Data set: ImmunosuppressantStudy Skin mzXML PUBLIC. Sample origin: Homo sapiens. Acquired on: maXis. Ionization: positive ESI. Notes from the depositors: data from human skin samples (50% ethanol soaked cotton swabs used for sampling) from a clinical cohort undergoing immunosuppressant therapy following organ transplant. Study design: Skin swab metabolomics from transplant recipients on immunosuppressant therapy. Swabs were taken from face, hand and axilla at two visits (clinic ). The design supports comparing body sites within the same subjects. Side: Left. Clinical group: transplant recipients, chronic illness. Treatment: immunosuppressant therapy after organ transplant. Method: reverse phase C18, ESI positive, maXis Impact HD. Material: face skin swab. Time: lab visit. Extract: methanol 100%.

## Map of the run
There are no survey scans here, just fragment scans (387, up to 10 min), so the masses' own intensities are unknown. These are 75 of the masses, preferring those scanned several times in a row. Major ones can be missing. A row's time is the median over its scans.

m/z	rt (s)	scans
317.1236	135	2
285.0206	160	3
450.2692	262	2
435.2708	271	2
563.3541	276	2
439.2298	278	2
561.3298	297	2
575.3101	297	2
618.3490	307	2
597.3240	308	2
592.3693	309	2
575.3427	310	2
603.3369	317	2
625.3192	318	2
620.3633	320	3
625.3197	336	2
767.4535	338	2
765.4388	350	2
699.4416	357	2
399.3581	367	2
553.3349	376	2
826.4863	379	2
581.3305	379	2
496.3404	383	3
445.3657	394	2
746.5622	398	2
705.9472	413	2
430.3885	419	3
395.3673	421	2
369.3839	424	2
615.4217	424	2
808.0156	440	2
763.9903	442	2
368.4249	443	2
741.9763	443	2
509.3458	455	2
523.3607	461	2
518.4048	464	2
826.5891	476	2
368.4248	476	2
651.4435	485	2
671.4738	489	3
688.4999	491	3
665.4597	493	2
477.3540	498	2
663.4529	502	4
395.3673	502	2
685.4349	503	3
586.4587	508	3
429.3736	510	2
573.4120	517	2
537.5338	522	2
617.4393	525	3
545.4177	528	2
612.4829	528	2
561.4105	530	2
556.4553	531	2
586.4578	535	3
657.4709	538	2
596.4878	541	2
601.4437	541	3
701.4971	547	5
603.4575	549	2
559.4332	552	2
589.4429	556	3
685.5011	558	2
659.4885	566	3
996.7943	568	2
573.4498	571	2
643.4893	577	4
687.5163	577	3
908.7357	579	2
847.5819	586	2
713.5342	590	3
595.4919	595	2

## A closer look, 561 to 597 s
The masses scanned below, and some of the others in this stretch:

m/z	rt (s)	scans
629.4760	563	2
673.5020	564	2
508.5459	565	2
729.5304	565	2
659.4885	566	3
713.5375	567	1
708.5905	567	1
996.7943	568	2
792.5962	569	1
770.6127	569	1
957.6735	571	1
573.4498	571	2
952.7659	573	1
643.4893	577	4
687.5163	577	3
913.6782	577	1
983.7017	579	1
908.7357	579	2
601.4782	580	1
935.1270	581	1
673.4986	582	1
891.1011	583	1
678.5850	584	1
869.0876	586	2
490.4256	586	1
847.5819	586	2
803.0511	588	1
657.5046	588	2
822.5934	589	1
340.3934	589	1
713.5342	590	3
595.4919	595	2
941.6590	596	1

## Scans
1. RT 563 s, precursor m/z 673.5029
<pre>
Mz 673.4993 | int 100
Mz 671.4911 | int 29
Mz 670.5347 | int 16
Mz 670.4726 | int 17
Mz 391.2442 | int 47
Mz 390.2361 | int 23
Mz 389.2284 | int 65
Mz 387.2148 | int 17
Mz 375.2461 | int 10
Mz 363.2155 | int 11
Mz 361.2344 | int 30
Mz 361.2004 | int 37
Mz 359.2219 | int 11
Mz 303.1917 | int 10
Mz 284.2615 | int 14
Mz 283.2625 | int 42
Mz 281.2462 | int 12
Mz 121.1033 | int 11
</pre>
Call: Unassigned.

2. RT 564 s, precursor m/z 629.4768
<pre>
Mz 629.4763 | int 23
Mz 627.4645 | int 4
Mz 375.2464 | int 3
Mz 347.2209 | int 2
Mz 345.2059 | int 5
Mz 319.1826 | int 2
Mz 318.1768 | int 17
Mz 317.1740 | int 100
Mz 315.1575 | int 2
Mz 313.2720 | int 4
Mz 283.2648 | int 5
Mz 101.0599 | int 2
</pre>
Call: Ion formula probably C37H66NaO6+. This ion alone may not settle the call. Estimated probability 0.70.
Peak formulas, by exact mass: 629.4763 C37H66NaO6+ (precursor); 283.2648 C18H35O2+

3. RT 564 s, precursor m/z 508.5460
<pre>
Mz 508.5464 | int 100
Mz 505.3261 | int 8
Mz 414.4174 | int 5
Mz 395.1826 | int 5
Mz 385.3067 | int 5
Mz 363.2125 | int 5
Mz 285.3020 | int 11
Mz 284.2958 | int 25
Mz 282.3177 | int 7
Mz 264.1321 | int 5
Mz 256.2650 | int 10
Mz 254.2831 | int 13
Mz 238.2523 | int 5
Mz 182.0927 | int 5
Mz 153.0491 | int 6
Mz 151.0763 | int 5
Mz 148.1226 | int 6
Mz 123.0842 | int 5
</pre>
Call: Ion formula probably C34H70NO+.

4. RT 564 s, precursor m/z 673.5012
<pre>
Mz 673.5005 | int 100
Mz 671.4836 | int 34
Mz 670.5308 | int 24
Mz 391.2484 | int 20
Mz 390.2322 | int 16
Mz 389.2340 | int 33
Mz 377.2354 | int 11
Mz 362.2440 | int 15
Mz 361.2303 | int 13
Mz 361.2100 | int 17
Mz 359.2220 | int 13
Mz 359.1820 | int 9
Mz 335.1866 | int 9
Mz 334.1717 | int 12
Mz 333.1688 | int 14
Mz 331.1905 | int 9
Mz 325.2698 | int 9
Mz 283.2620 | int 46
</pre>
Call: Unknown.

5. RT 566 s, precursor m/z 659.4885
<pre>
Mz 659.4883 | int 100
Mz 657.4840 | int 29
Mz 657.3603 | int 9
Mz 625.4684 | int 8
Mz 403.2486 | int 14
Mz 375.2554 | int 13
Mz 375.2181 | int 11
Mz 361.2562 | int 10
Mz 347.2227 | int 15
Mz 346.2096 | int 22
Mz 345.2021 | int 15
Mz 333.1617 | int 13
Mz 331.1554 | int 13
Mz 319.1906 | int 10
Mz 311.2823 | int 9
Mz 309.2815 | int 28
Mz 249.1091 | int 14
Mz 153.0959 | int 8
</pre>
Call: Ion formula probably C40H67O7+. This scan alone may not settle the call.

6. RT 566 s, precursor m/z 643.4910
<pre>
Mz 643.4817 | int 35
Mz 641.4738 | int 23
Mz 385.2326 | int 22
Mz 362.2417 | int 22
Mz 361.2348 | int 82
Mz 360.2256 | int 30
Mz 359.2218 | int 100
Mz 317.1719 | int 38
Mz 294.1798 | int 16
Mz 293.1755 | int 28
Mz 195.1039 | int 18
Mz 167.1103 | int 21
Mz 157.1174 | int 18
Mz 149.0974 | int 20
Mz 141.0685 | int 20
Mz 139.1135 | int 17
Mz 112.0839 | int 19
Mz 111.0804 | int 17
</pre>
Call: No annotation.

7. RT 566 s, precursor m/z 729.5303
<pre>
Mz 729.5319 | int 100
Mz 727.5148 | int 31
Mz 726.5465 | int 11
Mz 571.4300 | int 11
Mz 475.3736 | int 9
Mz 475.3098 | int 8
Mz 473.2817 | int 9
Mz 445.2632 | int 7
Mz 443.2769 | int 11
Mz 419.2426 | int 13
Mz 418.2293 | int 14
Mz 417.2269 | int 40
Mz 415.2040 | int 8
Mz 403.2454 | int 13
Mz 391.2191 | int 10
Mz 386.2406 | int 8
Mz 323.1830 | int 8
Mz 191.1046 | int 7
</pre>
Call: Not annotated.

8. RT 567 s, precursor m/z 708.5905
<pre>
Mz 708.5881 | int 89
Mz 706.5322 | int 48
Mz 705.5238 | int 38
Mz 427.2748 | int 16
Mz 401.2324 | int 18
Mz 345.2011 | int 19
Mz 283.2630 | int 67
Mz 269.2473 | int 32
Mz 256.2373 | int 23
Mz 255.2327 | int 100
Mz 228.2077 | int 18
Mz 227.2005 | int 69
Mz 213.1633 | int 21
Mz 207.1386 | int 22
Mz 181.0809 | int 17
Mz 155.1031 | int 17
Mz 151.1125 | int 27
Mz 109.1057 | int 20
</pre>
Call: Small ions: 151.1125 C10H15O+.

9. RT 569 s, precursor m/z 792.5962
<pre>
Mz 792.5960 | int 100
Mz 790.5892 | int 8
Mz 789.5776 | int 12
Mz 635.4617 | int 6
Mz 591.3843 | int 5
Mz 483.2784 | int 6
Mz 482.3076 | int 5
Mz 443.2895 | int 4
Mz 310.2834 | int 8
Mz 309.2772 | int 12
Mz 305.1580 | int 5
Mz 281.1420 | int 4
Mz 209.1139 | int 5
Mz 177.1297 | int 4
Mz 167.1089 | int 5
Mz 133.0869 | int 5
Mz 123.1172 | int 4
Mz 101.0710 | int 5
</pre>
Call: Ion formula C44H83NNaO9+; adduct and structure open. This ion alone may not settle the call.

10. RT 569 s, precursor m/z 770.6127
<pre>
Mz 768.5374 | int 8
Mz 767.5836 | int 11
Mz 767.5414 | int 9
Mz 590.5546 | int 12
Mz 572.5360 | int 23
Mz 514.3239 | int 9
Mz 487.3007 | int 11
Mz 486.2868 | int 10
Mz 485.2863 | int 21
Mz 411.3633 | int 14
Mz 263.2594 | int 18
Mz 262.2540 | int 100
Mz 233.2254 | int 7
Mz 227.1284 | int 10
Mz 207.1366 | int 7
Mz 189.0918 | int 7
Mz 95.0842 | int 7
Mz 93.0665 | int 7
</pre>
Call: C44H84NO9+; most likely C44H83NO9 as [M+H]+. No structure assigned. Estimated probability 0.92. Likely class: Sphingolipids.
Peak formulas, by exact mass: 590.5546 C38H72NO3+; 411.3633 C29H47O+; 262.2540 C18H32N+; 233.2254 C17H29+; 189.0918 C12H13O2+

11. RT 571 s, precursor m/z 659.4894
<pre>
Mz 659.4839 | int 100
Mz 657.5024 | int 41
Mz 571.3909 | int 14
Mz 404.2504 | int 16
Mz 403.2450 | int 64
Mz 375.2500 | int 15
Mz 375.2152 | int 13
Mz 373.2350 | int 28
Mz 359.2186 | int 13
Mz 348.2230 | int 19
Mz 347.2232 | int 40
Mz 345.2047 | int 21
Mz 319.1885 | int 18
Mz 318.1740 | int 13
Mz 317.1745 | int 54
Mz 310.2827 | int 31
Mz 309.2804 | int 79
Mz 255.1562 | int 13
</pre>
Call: Ion formula probably C40H67O7+. This scan alone may not settle the call.

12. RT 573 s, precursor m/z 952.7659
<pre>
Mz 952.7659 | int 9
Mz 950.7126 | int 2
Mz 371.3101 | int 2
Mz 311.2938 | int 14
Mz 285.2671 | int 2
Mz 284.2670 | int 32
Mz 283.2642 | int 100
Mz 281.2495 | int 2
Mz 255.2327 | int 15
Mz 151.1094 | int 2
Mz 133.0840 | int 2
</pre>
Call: C52H106NO13+; most likely C52H102O13 as [M+NH4]+. No structure assigned. Estimated probability 0.78.
Peak formulas, by exact mass: 952.7659 C52H106NO13+ (precursor); 311.2938 C20H39O2+; 283.2642 C18H35O2+; 255.2327 C16H31O2+
Candidates for C52H102O13 [M+NH4]+, with the chance of each: CCCCCCCCCCCCCCCC(=O)OCCOCCOCCOCCOCCOCCOCCOCCOCCOCCOC(=O)CCCCCCCCCCCCCCC, p=45%; CCCCCCCCCCCCCCCCCC(=O)OCCOCCOCCOCCOCCOCCOCCOCCOCCOCCOC(=O)CCCCCCCCCCCCC (in silico), p=6%; other, p=49%

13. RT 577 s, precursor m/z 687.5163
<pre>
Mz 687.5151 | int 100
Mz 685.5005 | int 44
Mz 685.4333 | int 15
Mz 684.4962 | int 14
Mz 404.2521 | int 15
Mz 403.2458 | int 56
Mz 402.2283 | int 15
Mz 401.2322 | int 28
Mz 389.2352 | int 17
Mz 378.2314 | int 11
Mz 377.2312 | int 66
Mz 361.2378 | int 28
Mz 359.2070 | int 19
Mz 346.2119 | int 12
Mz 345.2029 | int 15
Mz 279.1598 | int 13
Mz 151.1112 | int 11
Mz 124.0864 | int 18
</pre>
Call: Ion formula probably C42H71O7+. This scan alone may not settle the call.

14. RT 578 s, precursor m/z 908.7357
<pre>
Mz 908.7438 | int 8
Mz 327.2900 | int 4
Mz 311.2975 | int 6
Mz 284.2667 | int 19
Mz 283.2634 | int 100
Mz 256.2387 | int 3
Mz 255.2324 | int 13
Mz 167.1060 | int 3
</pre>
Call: C50H102NO12+; most likely C50H98O12 as [M+NH4]+. No structure assigned. Estimated probability 0.80.
Peak formulas, by exact mass: 908.7438 C50H102NO12+ (precursor); 283.2634 C18H35O2+; 255.2324 C16H31O2+
Candidates for C50H98O12 [M+NH4]+, with the chance of each: CCCCCCCCCCCCCCCC(=O)OCCOCCOCCOCCOCCOCCOCCOCCOCCOC(=O)CCCCCCCCCCCCCCC, p=48%; other, p=52%

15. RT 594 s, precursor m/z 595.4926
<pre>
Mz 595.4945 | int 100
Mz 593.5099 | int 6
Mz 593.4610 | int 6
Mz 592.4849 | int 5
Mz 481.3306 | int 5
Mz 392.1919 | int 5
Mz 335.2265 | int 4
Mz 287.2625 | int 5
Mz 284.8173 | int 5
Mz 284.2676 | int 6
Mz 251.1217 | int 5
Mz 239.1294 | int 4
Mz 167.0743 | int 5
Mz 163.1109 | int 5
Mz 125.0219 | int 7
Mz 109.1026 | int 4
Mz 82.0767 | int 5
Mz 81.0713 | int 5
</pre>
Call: Ion formula probably C36H67O6+.

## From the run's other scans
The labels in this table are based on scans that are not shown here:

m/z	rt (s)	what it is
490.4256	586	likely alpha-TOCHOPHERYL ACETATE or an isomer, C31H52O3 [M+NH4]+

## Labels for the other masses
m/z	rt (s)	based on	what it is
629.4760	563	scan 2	tentatively C37H66NaO6+
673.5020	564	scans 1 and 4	not assigned
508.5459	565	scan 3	tentatively C34H70NO+
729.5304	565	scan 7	not assigned
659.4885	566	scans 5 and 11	tentatively C40H67O7+
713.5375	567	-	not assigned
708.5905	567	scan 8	not assigned
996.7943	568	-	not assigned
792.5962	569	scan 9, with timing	probably [M+Na]+ of the molecule that gives 770.6127 (C44H83NO9)
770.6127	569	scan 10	probably C44H83NO9 [M+H]+
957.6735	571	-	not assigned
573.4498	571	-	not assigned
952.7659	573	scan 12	probably C52H102O13 [M+NH4]+
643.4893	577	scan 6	not assigned
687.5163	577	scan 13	tentatively C42H71O7+
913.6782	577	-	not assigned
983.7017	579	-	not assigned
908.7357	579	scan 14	probably C50H98O12 [M+NH4]+
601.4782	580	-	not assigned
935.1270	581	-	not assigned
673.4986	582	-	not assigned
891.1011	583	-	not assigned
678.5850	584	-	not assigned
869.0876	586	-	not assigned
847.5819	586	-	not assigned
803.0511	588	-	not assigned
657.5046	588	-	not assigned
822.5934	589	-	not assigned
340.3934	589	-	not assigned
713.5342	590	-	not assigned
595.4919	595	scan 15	tentatively C36H67O6+
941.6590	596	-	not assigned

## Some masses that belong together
- At 569 s, 2 masses probably come from one molecule, C44H83NO9: 770.6127 [M+H]+ and 792.5962 [M+Na]+.